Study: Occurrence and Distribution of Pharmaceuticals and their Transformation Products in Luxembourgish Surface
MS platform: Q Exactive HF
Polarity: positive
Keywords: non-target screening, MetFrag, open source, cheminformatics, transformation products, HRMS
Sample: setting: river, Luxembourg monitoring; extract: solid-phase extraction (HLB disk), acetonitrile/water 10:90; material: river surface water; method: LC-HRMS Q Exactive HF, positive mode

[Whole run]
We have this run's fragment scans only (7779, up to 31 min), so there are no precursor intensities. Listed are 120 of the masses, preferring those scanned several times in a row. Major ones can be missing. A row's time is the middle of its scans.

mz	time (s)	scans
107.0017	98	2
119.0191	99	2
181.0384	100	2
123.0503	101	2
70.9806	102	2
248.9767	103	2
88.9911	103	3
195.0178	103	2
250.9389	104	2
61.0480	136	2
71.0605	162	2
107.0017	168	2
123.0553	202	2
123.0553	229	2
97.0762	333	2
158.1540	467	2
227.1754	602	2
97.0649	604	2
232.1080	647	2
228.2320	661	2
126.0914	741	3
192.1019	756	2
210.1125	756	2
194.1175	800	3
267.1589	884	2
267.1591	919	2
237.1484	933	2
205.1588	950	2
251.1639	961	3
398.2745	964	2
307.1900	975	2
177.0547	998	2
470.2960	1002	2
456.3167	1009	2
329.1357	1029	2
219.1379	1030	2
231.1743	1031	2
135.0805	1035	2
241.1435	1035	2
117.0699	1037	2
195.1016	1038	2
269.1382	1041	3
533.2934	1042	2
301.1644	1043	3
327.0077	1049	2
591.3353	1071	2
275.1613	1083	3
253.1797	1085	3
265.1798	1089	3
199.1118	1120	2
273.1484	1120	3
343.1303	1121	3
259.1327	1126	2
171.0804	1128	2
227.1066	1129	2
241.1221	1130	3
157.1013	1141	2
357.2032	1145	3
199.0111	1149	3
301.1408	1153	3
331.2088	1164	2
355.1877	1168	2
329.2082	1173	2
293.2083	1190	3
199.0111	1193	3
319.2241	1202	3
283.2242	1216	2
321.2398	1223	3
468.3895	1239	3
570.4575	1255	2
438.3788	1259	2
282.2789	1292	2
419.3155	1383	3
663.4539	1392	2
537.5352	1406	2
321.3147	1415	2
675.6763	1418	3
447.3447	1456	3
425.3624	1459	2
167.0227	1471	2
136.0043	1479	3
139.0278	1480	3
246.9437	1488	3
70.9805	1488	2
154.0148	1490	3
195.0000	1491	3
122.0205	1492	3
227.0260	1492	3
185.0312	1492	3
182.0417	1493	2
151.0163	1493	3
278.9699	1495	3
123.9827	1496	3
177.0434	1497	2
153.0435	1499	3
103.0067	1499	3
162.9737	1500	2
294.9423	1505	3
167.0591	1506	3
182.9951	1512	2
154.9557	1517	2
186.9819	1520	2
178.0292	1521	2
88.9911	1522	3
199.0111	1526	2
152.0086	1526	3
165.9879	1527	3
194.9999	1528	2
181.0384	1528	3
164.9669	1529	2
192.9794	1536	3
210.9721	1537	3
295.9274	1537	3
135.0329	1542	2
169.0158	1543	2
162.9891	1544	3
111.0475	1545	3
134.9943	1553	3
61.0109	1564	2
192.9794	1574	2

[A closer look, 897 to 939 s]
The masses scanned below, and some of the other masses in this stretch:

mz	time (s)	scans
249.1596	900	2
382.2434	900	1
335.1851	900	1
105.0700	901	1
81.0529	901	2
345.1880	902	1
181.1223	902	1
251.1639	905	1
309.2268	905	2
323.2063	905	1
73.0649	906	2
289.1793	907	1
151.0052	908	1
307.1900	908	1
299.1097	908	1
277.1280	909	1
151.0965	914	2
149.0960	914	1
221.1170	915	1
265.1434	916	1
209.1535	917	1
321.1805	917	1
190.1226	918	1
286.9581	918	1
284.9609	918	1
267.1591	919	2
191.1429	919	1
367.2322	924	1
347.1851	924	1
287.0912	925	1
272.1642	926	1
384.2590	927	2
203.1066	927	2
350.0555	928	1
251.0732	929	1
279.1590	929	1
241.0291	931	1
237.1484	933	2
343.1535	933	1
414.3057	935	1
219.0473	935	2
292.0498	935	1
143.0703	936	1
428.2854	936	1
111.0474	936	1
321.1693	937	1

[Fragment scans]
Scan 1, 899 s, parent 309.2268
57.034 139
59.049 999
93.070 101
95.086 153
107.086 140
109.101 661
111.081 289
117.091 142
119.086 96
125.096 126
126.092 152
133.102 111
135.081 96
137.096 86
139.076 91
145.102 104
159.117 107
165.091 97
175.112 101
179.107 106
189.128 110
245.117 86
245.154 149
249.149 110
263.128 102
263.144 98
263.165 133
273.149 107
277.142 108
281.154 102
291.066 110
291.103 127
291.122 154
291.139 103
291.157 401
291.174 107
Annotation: Likely formula C15H32O6 ([M+H]+, ion C15H33O6+).
Peak formulas, by exact mass: m/z 165.091 C10H13O2+ | m/z 159.117 C12H15+ | m/z 145.102 C11H13+ | m/z 139.076 C8H11O2+ | m/z 137.096 C9H13O+ | m/z 135.081 C9H11O+ | m/z 133.102 C10H13+ | m/z 125.096 C8H13O+ | m/z 119.086 C9H11+ | m/z 117.091 C6H13O2+ | m/z 111.081 C7H11O+ | m/z 109.101 C8H13+ | m/z 107.086 C8H11+ | m/z 95.086 C7H11+ | m/z 93.070 C7H9+ | m/z 59.049 C3H7O+ | m/z 57.034 C3H5O+
Structure candidates for C15H32O6 [M+H]+, most likely first: PPG (5), CC(O)COC(C)COC(C)COC(C)COC(C)CO, p=12% | not listed, p=88%

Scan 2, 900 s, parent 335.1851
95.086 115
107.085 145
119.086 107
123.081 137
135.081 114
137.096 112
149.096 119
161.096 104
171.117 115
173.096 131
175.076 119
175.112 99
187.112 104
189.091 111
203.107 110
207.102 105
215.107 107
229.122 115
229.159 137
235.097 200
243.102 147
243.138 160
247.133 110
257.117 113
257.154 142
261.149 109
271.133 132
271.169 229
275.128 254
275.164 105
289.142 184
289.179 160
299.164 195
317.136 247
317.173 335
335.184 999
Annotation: Ion formula C19H27O5+; adduct and structure open. A better scan would help confirm this.
Peak formulas, by exact mass: m/z 335.184 C19H27O5+ (precursor) | m/z 299.164 C19H23O3+ | m/z 289.179 C18H25O3+ | m/z 289.142 C17H21O4+ | m/z 275.164 C17H23O3+ | m/z 275.128 C16H19O4+ | m/z 271.169 C18H23O2+ | m/z 271.133 C17H19O3+ | m/z 261.149 C16H21O3+ | m/z 257.154 C17H21O2+ | m/z 257.117 C16H17O3+ | m/z 247.133 C15H19O3+ | m/z 243.138 C16H19O2+ | m/z 235.097 C13H15O4+ | m/z 229.159 C16H21O+ | m/z 229.122 C15H17O2+ | m/z 215.107 C14H15O2+ | m/z 207.102 C12H15O3+ | m/z 203.107 C13H15O2+ | m/z 189.091 C12H13O2+ | m/z 187.112 C13H15O+ | m/z 175.112 C12H15O+ | m/z 175.076 C11H11O2+ | m/z 173.096 C12H13O+ | m/z 171.117 C13H15+ | m/z 161.096 C11H13O+ | m/z 149.096 C10H13O+ | m/z 137.096 C9H13O+ | m/z 135.081 C9H11O+ | m/z 123.081 C8H11O+ | m/z 119.086 C9H11+ | m/z 107.085 C8H11+ | m/z 95.086 C7H11+

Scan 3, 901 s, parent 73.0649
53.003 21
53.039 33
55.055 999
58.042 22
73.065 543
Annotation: Likely formula C4H8O ([M+H]+, ion C4H9O+).
Peak formulas, by exact mass: m/z 73.065 C4H9O+ (precursor) | m/z 55.055 C4H7+
Structure candidates for C4H8O [M+H]+, most likely first: Butanone, CCC(C)=O, p=47% | 2-methylpropanal, CC(C)C=O, p=11% | not listed, p=42%

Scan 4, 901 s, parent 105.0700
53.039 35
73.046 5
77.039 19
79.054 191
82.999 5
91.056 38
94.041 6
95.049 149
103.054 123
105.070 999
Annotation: Ion formula C8H9+; adduct and structure open.

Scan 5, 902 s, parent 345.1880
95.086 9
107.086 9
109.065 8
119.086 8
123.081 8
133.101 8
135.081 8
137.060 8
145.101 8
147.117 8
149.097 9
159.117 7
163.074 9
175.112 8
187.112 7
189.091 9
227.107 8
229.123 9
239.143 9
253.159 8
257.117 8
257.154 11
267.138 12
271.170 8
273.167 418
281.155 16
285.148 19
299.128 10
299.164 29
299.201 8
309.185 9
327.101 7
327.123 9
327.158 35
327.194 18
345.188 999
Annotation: Likely formula C15H30O7 ([M+Na]+, ion C15H30NaO7+). A better scan would help confirm this.
Peak formulas, by exact mass: m/z 345.188 C15H30NaO7+ (precursor) | m/z 273.167 C12H26NaO5+
Structure candidates for C15H30O7 [M+Na]+, most likely first: CCCCOCCOCCOCCOCCOCCC(=O)O, p=38% | not listed, p=62%

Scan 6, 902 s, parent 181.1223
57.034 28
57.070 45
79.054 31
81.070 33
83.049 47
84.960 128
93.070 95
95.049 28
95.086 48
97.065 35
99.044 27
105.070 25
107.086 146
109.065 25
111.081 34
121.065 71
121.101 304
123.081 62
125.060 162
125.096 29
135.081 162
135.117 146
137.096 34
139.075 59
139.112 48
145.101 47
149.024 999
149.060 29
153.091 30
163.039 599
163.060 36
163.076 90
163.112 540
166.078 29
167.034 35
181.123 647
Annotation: Ion formula C11H17O2+; adduct and structure open.

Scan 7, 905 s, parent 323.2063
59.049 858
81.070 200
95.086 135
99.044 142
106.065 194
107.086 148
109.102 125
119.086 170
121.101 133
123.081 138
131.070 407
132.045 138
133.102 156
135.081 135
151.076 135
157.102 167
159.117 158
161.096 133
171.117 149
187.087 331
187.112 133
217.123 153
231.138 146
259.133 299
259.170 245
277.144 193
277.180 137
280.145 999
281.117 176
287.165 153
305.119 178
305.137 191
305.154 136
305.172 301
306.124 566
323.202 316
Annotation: Appears at about the same time as scan 5, and together they fit one molecule, C15H30O7, as [M+Na]+ there and [M+H]+ here. So this ion is probably C15H31O7+.

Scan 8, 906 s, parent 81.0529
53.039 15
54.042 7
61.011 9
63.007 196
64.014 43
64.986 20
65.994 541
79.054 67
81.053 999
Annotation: Best ion formula, uncertain: C5H6N+. What was isolated is the M+1 isotope of that ion.

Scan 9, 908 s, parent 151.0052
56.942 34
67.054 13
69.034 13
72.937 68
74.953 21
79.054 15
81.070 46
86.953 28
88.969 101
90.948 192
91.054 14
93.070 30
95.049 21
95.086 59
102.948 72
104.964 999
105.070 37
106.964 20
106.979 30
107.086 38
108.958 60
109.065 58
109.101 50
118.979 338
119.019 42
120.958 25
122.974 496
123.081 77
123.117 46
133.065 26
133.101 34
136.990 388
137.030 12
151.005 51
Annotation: Reads as inorganic or metal-containing ion.

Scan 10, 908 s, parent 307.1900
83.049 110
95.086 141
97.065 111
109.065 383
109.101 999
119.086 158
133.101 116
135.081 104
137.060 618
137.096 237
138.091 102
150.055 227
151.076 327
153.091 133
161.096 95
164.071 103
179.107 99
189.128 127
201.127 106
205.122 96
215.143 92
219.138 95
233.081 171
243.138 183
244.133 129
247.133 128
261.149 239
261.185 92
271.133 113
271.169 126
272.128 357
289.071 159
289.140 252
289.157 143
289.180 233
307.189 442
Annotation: Best ion formula, uncertain: C18H27O4+.
Peak formulas, by exact mass: m/z 307.189 C18H27O4+ (precursor) | m/z 289.180 C18H25O3+ | m/z 271.169 C18H23O2+ | m/z 261.185 C17H25O2+ | m/z 261.149 C16H21O3+ | m/z 247.133 C15H19O3+ | m/z 243.138 C16H19O2+ | m/z 219.138 C14H19O2+ | m/z 215.143 C15H19O+ | m/z 205.122 C13H17O2+ | m/z 201.127 C14H17O+ | m/z 189.128 C13H17O+ | m/z 179.107 C11H15O2+ | m/z 161.096 C11H13O+ | m/z 153.091 C9H13O2+ | m/z 151.076 C9H11O2+ | m/z 137.096 C9H13O+ | m/z 137.060 C8H9O2+ | m/z 135.081 C9H11O+ | m/z 133.101 C10H13+ | m/z 119.086 C9H11+ | m/z 109.101 C8H13+ | m/z 109.065 C7H9O+ | m/z 97.065 C6H9O+ | m/z 95.086 C7H11+ | m/z 83.049 C5H7O+

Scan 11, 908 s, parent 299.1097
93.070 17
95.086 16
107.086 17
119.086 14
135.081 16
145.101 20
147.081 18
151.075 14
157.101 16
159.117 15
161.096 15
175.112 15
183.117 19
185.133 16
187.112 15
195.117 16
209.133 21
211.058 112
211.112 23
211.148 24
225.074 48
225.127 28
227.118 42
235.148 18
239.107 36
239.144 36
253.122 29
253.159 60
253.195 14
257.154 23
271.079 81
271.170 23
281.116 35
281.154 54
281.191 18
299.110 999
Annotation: Reads as calcium adduct ion (CaC12H23N2O2S+).

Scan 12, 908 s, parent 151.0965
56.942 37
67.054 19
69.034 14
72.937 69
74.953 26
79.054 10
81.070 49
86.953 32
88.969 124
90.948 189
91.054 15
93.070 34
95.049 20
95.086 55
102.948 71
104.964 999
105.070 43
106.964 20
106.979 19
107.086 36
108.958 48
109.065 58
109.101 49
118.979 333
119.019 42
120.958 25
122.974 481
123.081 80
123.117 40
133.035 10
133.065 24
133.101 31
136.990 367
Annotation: Likely formula C6H14O4 ([M+H]+, ion C6H15O4+). Much of the strong signal is not assigned to this ion.

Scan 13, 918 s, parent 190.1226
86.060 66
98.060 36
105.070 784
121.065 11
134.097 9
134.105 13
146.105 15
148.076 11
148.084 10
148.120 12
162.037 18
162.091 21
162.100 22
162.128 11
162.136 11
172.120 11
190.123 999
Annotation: Ion formula C12H16NO+; adduct and structure open.
Peak formulas, by exact mass: m/z 190.123 C12H16NO+ (precursor) | m/z 105.070 C8H9+ | m/z 98.060 C5H8NO+ | m/z 86.060 C4H8NO+

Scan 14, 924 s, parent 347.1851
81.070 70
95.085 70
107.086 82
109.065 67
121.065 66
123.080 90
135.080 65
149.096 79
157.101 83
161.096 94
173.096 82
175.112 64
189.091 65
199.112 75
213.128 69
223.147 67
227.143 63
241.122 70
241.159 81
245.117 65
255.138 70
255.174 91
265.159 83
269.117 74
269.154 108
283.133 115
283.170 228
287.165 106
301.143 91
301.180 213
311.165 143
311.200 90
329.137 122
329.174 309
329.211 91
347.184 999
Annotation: Ion formula C20H27O5+; adduct and structure open.
Peak formulas, by exact mass: m/z 347.184 C20H27O5+ (precursor) | m/z 329.174 C20H25O4+ | m/z 311.165 C20H23O3+ | m/z 301.180 C19H25O3+ | m/z 301.143 C18H21O4+ | m/z 287.165 C18H23O3+ | m/z 283.170 C19H23O2+ | m/z 283.133 C18H19O3+ | m/z 269.154 C18H21O2+ | m/z 269.117 C17H17O3+ | m/z 265.159 C19H21O+ | m/z 255.174 C18H23O+ | m/z 255.138 C17H19O2+ | m/z 245.117 C15H17O3+ | m/z 241.159 C17H21O+ | m/z 241.122 C16H17O2+ | m/z 227.143 C16H19O+ | m/z 223.147 C17H19+ | m/z 213.128 C15H17O+ | m/z 199.112 C14H15O+ | m/z 189.091 C12H13O2+ | m/z 175.112 C12H15O+ | m/z 173.096 C12H13O+ | m/z 161.096 C11H13O+ | m/z 157.101 C12H13+ | m/z 149.096 C10H13O+ | m/z 135.080 C9H11O+ | m/z 123.080 C8H11O+ | m/z 121.065 C8H9O+ | m/z 109.065 C7H9O+ | m/z 107.086 C8H11+ | m/z 95.085 C7H11+ | m/z 81.070 C6H9+

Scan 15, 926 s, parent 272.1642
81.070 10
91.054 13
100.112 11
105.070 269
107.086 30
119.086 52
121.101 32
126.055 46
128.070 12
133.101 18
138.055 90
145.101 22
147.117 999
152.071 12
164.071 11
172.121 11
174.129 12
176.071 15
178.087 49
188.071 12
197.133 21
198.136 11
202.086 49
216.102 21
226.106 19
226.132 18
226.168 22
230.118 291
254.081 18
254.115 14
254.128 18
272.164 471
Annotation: Ion formula C17H22NO2+; adduct and structure open.
Peak formulas, by exact mass: m/z 272.164 C17H22NO2+ (precursor) | m/z 230.118 C14H16NO2+ | m/z 202.086 C12H12NO2+ | m/z 178.087 C10H12NO2+ | m/z 147.117 C11H15+ | m/z 138.055 C7H8NO2+ | m/z 126.055 C6H8NO2+ | m/z 119.086 C9H11+ | m/z 105.070 C8H9+

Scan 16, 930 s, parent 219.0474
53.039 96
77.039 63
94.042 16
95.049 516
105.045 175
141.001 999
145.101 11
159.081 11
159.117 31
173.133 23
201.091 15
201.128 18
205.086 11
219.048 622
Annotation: Likely Diphenylsulfone, O=S(=O)(c1ccccc1)c1ccccc1 (C12H10O2S, [M+H]+). Likely class: Benzene and substituted derivatives.
Peak formulas, by exact mass: m/z 219.048 C12H11O2S+ (precursor) | m/z 141.001 C6H5O2S+ (*S(=O)(=O)c1ccccc1) | m/z 95.049 C6H7O+ | m/z 77.039 C6H5+ phenyl | m/z 53.039 C4H5+
Structure candidates for C12H10O2S [M+H]+, most likely first: Diphenylsulfone, O=S(=O)(c1ccccc1)c1ccccc1, p=90% | not listed, p=10%

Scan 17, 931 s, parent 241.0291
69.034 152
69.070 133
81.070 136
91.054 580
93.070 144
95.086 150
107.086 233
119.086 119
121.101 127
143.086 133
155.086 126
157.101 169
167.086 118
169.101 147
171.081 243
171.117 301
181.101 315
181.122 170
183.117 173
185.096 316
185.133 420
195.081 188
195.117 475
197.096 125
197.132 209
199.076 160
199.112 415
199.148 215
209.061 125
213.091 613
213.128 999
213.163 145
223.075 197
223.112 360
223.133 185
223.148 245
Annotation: Elutes with scan 16, and together they fit one molecule, C12H10O2S, as [M+H]+ there and [M+Na]+ here. So this ion is probably C12H10NaO2S+.

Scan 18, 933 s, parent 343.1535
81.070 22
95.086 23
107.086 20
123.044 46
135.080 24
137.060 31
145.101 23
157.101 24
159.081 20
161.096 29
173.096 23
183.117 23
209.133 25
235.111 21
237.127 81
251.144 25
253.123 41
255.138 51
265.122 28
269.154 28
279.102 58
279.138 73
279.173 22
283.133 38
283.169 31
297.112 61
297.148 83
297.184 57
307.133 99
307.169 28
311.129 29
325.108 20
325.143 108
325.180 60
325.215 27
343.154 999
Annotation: Ion formula C20H23O5+; adduct and structure open.
Peak formulas, by exact mass: m/z 343.154 C20H23O5+ (precursor) | m/z 325.143 C20H21O4+ | m/z 311.129 C19H19O4+ | m/z 307.133 C20H19O3+ | m/z 297.148 C19H21O3+ | m/z 297.112 C18H17O4+ | m/z 283.133 C18H19O3+ | m/z 279.138 C19H19O2+ | m/z 279.102 C18H15O3+ | m/z 269.154 C18H21O2+ | m/z 265.122 C18H17O2+ | m/z 255.138 C17H19O2+ | m/z 253.123 C17H17O2+ | m/z 251.144 C18H19O+ | m/z 237.127 C17H17O+ | m/z 235.111 C17H15O+ | m/z 209.133 C16H17+ | m/z 183.117 C14H15+ | m/z 173.096 C12H13O+ | m/z 161.096 C11H13O+ | m/z 159.081 C11H11O+ | m/z 157.101 C12H13+ | m/z 145.101 C11H13+ | m/z 137.060 C8H9O2+ | m/z 135.080 C9H11O+ | m/z 123.044 C7H7O2+ | m/z 107.086 C8H11+ | m/z 95.086 C7H11+ | m/z 81.070 C6H9+

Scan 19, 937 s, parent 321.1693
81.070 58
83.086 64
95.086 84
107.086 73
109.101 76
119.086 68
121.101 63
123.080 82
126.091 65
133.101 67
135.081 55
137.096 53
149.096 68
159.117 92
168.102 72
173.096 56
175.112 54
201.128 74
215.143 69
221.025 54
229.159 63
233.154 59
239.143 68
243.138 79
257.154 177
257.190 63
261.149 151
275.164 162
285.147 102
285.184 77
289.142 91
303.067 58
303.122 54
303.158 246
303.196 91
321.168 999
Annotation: Ion formula C18H25O5+; adduct and structure open.
Peak formulas, by exact mass: m/z 321.168 C18H25O5+ (precursor) | m/z 303.158 C18H23O4+ | m/z 275.164 C17H23O3+ | m/z 261.149 C16H21O3+ | m/z 257.154 C17H21O2+ | m/z 243.138 C16H19O2+ | m/z 239.143 C17H19O+ | m/z 233.154 C15H21O2+ | m/z 229.159 C16H21O+ | m/z 215.143 C15H19O+ | m/z 201.128 C14H17O+ | m/z 175.112 C12H15O+ | m/z 173.096 C12H13O+ | m/z 159.117 C12H15+ | m/z 149.096 C10H13O+ | m/z 137.096 C9H13O+ | m/z 135.081 C9H11O+ | m/z 133.101 C10H13+ | m/z 123.080 C8H11O+ | m/z 121.101 C9H13+ | m/z 119.086 C9H11+ | m/z 109.101 C8H13+ | m/z 107.086 C8H11+ | m/z 95.086 C7H11+ | m/z 83.086 C6H11+ | m/z 81.070 C6H9+

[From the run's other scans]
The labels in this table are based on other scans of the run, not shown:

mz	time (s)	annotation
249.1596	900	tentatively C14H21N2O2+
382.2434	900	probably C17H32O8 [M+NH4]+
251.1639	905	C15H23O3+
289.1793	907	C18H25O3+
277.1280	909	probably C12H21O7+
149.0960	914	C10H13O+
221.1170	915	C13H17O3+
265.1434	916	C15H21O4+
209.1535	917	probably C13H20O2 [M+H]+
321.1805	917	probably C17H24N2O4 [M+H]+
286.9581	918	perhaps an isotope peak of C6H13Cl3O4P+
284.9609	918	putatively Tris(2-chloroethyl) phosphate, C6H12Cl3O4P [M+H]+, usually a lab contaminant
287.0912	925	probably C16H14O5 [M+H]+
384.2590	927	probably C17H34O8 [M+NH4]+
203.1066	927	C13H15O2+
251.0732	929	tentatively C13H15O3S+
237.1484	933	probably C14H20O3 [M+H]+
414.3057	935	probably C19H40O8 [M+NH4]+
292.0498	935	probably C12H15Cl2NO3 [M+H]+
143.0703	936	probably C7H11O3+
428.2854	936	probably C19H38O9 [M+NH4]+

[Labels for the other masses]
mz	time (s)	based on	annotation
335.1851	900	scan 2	probably C19H27O5+
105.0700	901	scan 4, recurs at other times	probably C8H9+ (perhaps background, or a peak's tail)
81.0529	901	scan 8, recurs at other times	perhaps an isotope peak of C5H6N+ (perhaps background, or a peak's tail)
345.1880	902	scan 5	probably C15H30O7 [M+Na]+
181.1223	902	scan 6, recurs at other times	probably C11H17O2+ (perhaps background, or a peak's tail)
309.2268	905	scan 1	probably C15H32O6 [M+H]+
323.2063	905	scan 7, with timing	probably [M+H]+ of the molecule that gives 345.1880 (C15H30O7)
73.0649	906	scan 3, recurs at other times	probably C4H8O [M+H]+ (perhaps background, or a peak's tail)
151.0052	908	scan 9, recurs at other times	probably an inorganic or metal-containing ion (perhaps background, or a peak's tail)
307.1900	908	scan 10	tentatively C18H27O4+
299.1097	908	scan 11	probably a calcium adduct ion
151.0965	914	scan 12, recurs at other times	probably C6H14O4 [M+H]+ (the spectrum may be mixed) (perhaps background, or a peak's tail)
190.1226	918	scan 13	C12H16NO+
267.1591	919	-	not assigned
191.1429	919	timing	probably [M+H-H2O]+ of the molecule that gives 209.1535 (C13H20O2)
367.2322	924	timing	probably [M+H]+ of the molecule that gives 384.2590 (C17H34O8)
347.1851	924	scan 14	C20H27O5+
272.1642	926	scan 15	C17H22NO2+
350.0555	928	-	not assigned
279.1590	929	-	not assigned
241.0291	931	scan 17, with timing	probably [M+Na]+ of the molecule that gives 219.0473 (likely Diphenylsulfone), usually a lab contaminant
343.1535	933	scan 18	C20H23O5+
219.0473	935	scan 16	likely Diphenylsulfone, C12H10O2S [M+H]+, usually a lab contaminant
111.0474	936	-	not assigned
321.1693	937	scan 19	C18H25O5+

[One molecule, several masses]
- At 902 s, 2 masses probably come from one molecule, C15H30O7: 345.1880 [M+Na]+ and 323.2063 [M+H]+.
- At 917 s, 2 masses probably come from one molecule, C13H20O2: 209.1535 [M+H]+ and 191.1429 [M+H-H2O]+.
- At 927 s, 2 masses probably come from one molecule, C17H34O8: 384.2590 [M+NH4]+ and 367.2322 [M+H]+.
- At 935 s, 2 masses probably come from one molecule, likely Diphenylsulfone (C12H10O2S), usually a lab contaminant: 219.0473 [M+H]+ and 241.0291 [M+Na]+.